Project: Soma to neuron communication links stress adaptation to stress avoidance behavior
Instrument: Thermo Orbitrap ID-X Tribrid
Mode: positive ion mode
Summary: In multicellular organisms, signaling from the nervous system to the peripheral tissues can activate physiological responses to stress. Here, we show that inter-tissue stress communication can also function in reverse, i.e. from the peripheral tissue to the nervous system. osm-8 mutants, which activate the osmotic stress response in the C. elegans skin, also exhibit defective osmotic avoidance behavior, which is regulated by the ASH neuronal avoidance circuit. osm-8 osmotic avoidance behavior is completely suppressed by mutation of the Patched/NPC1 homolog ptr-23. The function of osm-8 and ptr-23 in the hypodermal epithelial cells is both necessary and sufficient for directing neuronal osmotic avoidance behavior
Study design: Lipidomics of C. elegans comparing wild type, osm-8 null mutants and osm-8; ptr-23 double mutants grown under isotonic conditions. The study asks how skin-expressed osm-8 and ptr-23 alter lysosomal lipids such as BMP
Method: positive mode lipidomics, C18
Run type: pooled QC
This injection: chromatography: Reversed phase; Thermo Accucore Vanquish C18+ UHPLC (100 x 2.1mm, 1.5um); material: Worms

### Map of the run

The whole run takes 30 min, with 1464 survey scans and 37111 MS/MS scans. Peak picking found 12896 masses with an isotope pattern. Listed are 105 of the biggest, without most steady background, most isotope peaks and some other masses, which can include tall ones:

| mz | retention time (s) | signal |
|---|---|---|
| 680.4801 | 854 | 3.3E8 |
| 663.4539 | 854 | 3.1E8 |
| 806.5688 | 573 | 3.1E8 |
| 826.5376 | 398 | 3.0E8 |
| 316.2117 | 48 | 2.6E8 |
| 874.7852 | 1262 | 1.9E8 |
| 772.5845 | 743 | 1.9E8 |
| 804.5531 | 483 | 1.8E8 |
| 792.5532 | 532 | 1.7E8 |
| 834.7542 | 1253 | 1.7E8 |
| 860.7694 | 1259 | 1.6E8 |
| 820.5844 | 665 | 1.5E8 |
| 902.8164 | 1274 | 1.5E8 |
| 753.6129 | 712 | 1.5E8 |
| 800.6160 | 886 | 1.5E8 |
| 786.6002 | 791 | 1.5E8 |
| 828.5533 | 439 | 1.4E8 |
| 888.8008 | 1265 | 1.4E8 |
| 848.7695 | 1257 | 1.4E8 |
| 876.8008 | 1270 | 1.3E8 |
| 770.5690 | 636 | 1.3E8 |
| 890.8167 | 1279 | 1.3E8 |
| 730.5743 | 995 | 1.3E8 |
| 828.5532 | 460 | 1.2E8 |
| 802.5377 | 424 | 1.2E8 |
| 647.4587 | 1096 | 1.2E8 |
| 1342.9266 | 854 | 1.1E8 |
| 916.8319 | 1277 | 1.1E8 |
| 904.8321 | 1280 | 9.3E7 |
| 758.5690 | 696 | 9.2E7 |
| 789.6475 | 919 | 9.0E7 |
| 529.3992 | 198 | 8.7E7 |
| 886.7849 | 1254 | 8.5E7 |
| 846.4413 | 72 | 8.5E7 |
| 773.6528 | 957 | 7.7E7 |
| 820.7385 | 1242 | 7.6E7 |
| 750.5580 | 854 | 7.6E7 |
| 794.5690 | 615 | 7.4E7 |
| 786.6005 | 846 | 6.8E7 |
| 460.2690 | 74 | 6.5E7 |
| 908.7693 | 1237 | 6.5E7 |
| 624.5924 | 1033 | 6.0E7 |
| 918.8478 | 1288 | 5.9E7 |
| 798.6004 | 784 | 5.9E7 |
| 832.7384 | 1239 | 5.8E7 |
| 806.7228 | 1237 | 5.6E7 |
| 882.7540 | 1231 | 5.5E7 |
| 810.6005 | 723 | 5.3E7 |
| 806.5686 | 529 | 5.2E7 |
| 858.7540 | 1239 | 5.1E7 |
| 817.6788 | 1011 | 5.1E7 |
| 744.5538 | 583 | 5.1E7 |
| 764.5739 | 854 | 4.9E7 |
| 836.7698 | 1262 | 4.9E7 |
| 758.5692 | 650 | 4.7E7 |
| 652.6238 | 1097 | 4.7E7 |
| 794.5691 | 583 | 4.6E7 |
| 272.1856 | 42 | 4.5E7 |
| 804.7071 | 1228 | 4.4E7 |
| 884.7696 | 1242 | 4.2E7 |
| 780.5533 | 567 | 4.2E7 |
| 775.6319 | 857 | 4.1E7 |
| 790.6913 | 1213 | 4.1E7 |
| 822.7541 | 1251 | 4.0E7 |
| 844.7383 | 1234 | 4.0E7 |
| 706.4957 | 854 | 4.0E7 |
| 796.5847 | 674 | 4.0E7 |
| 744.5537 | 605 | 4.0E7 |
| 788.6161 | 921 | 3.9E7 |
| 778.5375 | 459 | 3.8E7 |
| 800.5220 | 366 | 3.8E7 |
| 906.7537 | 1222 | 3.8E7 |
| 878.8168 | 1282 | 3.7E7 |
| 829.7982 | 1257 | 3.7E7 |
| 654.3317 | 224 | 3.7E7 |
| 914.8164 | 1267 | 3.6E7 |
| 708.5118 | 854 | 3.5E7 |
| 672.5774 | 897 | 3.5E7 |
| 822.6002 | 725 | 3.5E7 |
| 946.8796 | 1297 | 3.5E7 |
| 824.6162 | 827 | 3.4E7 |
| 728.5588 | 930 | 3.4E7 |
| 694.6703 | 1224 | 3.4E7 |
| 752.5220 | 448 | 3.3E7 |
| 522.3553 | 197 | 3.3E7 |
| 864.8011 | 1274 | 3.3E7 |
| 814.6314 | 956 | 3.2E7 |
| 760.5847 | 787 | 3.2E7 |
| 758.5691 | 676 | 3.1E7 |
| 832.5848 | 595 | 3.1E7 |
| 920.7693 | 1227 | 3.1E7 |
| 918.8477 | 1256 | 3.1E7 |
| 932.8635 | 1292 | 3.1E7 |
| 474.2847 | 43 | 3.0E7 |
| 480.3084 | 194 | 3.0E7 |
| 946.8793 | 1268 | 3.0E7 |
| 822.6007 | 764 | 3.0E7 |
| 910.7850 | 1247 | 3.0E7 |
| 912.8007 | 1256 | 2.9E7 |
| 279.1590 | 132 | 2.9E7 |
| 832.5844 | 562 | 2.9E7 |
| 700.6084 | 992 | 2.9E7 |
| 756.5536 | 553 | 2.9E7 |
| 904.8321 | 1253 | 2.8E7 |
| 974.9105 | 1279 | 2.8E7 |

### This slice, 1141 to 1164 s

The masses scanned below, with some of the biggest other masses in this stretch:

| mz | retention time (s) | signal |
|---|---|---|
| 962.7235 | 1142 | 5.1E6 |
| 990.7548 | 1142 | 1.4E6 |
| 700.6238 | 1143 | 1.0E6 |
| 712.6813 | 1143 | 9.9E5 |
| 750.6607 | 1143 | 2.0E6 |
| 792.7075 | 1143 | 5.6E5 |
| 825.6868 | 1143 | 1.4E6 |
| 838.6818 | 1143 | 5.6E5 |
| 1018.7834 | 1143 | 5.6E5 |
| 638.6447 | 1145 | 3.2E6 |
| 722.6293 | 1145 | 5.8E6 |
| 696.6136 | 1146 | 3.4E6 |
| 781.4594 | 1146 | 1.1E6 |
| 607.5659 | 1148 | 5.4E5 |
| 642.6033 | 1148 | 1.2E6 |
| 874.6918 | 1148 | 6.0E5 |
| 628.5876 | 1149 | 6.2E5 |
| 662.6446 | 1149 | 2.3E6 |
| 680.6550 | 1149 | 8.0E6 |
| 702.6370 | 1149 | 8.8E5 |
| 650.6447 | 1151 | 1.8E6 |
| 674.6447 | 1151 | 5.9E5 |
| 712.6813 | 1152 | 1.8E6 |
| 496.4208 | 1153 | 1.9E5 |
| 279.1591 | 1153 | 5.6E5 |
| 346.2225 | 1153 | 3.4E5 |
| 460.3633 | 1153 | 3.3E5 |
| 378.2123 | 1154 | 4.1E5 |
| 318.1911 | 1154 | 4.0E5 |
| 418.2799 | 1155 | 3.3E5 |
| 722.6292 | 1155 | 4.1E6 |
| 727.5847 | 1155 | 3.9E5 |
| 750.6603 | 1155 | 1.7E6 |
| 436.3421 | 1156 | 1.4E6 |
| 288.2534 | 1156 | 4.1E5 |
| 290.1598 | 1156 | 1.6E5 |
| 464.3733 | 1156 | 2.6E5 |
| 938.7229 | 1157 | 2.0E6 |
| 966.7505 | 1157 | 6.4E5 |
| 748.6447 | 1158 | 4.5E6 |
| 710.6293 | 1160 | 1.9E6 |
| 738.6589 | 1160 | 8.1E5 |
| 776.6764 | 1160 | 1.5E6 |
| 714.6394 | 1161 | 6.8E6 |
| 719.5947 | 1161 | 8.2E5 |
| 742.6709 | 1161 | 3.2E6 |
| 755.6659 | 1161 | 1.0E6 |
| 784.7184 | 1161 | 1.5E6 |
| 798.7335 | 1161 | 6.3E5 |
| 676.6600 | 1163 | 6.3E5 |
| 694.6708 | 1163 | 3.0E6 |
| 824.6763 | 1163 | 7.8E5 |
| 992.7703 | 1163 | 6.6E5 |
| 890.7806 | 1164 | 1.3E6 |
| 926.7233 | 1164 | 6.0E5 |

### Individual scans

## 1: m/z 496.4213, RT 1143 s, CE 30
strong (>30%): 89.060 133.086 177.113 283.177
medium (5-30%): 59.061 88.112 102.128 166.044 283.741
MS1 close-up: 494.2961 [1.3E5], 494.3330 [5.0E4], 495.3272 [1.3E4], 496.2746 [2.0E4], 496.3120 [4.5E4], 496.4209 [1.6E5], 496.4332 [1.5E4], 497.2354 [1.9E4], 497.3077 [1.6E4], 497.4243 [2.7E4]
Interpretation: The ion is C26H58NO7+.

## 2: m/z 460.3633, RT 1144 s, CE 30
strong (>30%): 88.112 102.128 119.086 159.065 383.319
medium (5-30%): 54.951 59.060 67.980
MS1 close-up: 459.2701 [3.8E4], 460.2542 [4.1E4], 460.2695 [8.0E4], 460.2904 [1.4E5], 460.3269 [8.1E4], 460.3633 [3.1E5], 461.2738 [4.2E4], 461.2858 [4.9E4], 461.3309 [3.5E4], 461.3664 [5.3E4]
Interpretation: The ion is C25H50NO6+.

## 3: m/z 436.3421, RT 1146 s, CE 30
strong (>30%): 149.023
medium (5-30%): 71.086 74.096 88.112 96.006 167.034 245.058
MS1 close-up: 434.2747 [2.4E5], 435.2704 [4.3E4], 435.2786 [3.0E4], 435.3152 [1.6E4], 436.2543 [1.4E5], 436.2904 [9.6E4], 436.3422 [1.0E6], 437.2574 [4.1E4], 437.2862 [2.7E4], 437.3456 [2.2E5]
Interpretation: The ion is C26H46NO4+. Class: Benzene and substituted derivatives.

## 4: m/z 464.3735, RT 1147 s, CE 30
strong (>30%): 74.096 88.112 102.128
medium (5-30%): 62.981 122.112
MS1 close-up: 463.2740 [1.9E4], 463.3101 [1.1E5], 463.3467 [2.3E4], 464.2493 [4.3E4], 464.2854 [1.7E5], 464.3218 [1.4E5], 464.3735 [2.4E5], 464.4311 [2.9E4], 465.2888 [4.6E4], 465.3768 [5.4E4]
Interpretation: The ion is C28H50NO4+.

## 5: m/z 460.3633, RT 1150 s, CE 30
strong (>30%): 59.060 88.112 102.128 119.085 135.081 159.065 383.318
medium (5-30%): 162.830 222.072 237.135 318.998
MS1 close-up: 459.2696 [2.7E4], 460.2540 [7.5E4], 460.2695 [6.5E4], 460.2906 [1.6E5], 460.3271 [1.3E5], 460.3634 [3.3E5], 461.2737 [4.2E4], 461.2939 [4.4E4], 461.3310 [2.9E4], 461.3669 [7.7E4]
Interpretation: The ion is C25H50NO6+.

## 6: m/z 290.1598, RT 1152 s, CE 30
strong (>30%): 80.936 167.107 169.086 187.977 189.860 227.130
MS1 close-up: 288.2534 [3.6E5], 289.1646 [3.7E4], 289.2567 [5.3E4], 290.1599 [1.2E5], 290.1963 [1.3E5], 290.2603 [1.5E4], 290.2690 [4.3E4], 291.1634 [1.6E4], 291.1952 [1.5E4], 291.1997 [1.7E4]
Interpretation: Peaks explained: 169.086 C9H13O3+, 167.107 C10H15O2+. Tentative composition C13H24NO6+. The spectrum may be mixed.

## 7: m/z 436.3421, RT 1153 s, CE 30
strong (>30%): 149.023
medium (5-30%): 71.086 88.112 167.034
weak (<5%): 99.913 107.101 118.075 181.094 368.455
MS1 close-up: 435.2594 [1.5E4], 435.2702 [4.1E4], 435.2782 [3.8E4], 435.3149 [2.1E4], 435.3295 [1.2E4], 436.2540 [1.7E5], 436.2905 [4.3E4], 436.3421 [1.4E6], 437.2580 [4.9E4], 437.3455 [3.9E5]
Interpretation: Fragment formulas: 167.034 C8H7O4+, 149.023 C8H5O3+, 71.086 C5H11+. Ion C26H46NO4+, likely [M+NH4]+ of C26H42O4; structure open.
Possible structures for C26H42O4 [M+NH4]+ (probability):
  Dinonyl phthalate, CCCCCCCCCOC(=O)c1ccccc1C(=O)OCCCCCCCCC 0.11
  Octyl decyl phthalate, CCCCCCCCCCOC(=O)c1ccccc1C(=O)OCCCCCCCC 0.05
  1-O-heptyl 2-O-undecyl benzene-1,2-dicarboxylate, CCCCCCCCCCCOC(=O)c1ccccc1C(=O)OCCCCCCC 0.04
  bis(2-ethylheptyl) benzene-1,2-dicarboxylate, CCCCCC(CC)COC(=O)c1ccccc1C(=O)OCC(CC)CCCCC 0.03
  not listed 0.77

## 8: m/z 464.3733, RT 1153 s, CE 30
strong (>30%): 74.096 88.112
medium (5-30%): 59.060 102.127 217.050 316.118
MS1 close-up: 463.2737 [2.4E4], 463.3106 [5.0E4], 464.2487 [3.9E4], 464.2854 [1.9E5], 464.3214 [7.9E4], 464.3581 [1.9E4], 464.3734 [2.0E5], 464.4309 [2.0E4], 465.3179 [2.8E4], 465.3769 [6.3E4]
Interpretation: The ion is C28H50NO4+.

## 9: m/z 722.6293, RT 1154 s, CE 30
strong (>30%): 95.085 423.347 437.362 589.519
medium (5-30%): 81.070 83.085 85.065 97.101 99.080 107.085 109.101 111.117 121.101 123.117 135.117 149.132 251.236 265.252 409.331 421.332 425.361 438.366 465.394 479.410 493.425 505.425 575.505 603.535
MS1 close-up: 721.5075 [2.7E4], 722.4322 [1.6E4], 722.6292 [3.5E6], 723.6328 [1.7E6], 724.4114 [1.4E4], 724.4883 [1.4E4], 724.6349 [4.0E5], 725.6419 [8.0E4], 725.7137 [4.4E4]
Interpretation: Lipid: TG 41:2 (C44H80O6, [M+NH4]+).

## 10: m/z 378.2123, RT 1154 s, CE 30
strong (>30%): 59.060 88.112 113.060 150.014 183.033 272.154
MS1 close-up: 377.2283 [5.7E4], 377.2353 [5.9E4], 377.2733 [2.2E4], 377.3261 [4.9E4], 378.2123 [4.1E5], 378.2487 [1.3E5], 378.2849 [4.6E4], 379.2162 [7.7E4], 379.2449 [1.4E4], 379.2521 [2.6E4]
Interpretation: The ion is C17H32NO8+. A better scan would help confirm this.

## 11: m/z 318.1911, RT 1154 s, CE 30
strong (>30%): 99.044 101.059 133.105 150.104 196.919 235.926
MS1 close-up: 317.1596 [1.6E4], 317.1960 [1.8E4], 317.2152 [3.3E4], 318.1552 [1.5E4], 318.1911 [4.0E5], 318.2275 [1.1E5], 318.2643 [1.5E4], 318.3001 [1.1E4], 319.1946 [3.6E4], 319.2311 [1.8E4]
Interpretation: Tentative composition C15H28NO6+. A better scan would help confirm this.

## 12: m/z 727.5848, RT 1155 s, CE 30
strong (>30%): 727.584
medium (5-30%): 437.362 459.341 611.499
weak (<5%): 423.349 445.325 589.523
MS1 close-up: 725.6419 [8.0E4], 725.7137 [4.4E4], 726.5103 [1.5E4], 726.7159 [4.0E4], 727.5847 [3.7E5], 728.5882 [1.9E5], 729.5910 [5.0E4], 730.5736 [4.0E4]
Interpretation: Elutes with scan 9, and the two masses fit one molecule, C44H80O6, as [M+NH4]+ there and [M+Na]+ here. That would make the ion C44H80NaO6+.

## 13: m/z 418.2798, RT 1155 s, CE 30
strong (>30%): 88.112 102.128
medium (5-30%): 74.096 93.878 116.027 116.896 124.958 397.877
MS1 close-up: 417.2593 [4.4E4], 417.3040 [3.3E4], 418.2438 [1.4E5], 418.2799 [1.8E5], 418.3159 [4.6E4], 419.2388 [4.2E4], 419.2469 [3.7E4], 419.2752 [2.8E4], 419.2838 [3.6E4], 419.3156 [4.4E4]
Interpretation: Tentative composition C21H40NO7+. A better scan would help confirm this. The spectrum may be mixed.

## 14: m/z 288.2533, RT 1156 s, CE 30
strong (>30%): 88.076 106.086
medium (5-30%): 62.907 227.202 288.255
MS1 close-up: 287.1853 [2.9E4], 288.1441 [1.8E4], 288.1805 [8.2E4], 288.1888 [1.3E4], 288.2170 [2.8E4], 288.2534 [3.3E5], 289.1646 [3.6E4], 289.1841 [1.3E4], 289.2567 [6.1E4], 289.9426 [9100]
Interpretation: Assigned ions: 106.086 C4H12NO2+, 88.076 C4H10NO+. Lauryl diethanolamide, CCCCCCCCCCCC(=O)N(CCO)CCO or a close isomer (C16H33NO3, [M+H]+). Class: Fatty Acyls.
Possible structures for C16H33NO3 [M+H]+ (probability):
  Lauryl diethanolamide, CCCCCCCCCCCC(=O)N(CCO)CCO 0.16
  not listed 0.84

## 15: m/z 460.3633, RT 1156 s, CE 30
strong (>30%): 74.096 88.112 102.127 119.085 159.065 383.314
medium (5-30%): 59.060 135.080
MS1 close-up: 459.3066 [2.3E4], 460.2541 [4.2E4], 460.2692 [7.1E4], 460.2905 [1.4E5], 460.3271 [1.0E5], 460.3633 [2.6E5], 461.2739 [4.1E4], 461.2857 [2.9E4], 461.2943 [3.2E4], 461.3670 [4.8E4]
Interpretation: The ion is C25H50NO6+.

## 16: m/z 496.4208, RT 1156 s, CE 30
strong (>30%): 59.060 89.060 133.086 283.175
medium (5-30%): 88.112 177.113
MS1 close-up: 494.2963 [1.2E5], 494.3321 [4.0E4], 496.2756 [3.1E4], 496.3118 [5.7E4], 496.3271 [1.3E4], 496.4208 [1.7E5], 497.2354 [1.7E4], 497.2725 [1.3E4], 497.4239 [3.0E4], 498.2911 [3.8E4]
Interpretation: The ion is C26H58NO7+.

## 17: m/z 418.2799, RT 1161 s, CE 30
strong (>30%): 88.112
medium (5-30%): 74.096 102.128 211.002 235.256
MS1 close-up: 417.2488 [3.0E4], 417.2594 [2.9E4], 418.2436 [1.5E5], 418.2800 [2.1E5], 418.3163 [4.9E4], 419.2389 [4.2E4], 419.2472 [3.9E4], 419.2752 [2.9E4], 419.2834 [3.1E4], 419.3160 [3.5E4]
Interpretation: Tentative composition C21H40NO7+. A better scan would help confirm this.

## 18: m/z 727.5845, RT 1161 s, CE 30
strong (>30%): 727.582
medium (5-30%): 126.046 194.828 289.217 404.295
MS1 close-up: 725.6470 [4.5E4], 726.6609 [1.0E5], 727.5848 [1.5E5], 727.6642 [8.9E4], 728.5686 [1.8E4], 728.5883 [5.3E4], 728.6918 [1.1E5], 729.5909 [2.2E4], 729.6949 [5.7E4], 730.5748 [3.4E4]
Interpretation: Elutes with scan 9, and together they fit one molecule, C44H80O6, as [M+NH4]+ there and [M+Na]+ here. That would make the ion C44H80NaO6+.

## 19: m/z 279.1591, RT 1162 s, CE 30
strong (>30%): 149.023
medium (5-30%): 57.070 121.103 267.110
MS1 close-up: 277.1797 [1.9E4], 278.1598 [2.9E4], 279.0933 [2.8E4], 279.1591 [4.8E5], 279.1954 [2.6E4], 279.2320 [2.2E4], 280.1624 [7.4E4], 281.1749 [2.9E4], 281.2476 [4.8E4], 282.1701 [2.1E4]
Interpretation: Assigned product ions: 149.023 C8H5O3+, 57.070 C4H9+. Ion C16H23O4+, likely [M+H]+ of C16H22O4; structure open.
Possible structures for C16H22O4 [M+H]+ (probability):
  Dibutyl phthalate, CCCCOC(=O)c1ccccc1C(=O)OCCCC 0.32
  Diisobutyl phthalate, CC(C)COC(=O)c1ccccc1C(=O)OCC(C)C 0.08
  Octyl hydrogen phthalate, CCCCCCCCOC(=O)c1ccccc1C(=O)O 0.03
  not listed 0.57

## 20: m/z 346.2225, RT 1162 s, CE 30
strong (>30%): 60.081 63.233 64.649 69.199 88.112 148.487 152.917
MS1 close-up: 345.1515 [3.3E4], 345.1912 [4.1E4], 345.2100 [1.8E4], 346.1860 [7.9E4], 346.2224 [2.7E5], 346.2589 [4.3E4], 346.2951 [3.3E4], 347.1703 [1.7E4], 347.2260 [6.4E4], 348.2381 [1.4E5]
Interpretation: Tentative composition C17H32NO6+. A better scan would help confirm this. Some main peaks are unassigned, so the spectrum may be mixed.

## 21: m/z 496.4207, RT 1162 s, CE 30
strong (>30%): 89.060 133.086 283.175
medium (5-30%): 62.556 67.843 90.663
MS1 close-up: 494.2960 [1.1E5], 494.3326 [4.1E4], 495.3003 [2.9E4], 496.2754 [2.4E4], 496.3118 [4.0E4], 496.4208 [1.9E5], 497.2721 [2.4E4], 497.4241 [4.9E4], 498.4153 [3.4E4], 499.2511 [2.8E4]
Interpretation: Ion C26H58NO7+, likely [M+NH4]+ of C26H54O7; structure open.

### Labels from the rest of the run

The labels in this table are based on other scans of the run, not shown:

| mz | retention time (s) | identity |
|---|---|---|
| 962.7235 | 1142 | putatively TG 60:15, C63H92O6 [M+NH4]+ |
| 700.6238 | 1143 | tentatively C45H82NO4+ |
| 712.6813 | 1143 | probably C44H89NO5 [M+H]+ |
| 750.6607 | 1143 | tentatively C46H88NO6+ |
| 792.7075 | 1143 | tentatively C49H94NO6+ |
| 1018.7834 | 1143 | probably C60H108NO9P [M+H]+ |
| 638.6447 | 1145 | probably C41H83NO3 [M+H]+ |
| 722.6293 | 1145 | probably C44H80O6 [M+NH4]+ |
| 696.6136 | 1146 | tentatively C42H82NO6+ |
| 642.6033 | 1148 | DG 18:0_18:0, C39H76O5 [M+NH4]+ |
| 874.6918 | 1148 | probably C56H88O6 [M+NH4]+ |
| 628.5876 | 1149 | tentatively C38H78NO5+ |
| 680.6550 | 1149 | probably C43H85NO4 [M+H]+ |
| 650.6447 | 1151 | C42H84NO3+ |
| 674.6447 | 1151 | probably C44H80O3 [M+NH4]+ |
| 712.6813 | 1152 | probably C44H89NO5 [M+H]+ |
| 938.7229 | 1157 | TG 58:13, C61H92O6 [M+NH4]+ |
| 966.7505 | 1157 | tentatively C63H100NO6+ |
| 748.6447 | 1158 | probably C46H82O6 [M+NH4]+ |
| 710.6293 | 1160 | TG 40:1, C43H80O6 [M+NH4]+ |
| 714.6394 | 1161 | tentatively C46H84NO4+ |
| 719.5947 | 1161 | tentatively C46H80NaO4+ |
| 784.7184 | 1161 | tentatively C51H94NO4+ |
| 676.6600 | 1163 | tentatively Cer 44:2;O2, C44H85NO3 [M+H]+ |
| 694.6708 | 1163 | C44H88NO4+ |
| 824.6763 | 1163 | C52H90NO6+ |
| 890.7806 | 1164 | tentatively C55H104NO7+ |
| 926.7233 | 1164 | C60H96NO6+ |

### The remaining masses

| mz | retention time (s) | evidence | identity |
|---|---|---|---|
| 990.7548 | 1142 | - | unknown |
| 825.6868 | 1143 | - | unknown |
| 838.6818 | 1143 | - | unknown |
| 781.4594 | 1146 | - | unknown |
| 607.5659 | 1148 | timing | probably [M+H-H2O]+ of the molecule that gives 642.6033 (DG 18:0_18:0) |
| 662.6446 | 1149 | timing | probably [M+H-H2O]+ of the molecule that gives 680.6550 (C43H85NO4) |
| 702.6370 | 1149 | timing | probably [M+Na]+ of the molecule that gives 680.6550 (C43H85NO4) |
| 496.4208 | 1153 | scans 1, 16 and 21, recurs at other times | probably C26H54O7 [M+NH4]+ (perhaps background, or a peak's tail) |
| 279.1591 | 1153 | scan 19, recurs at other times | probably C16H22O4 [M+H]+ (perhaps background, or a peak's tail) |
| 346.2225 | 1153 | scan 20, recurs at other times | tentatively C17H32NO6+ (the spectrum may be mixed) (perhaps background, or a peak's tail) |
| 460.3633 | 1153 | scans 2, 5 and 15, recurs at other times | C25H50NO6+ (perhaps background, or a peak's tail) |
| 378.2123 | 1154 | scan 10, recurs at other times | probably C17H32NO8+ (perhaps background, or a peak's tail) |
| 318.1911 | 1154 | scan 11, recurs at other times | tentatively C15H28NO6+ (perhaps background, or a peak's tail) |
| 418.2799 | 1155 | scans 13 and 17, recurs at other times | tentatively C21H40NO7+ (the spectrum may be mixed) (perhaps background, or a peak's tail) |
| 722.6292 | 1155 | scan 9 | TG 41:2, C44H80O6 [M+NH4]+ |
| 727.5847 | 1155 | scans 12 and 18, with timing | probably [M+Na]+ of the molecule that gives 722.6292 (TG 41:2) |
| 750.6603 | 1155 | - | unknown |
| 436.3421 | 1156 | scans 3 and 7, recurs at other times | probably C26H42O4 [M+NH4]+ (perhaps background, or a peak's tail) |
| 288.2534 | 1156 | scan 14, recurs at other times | Lauryl diethanolamide or an isomer, C16H33NO3 [M+H]+, usually a lab contaminant (perhaps background, or a peak's tail) |
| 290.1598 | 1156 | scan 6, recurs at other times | tentatively C13H24NO6+ (the spectrum may be mixed) (perhaps background, or a peak's tail) |
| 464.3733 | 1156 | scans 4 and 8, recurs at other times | C28H50NO4+ (perhaps background, or a peak's tail) |
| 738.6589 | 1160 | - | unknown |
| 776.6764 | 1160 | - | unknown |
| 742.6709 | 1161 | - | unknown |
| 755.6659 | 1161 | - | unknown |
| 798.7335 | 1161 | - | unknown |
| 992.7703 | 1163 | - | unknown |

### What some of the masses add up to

- At 1148 s, 2 masses probably come from one molecule, DG 18:0_18:0 (C39H76O5): 642.6033 [M+NH4]+ and 607.5659 [M+H-H2O]+.
- At 1149 s, 3 masses probably come from one molecule, C43H85NO4: 680.6550 [M+H]+, 702.6370 [M+Na]+ and 662.6446 [M+H-H2O]+.
- At 1155 s, 2 masses probably come from one molecule, TG 41:2 (C44H80O6): 722.6292 [M+NH4]+ and 727.5847 [M+Na]+.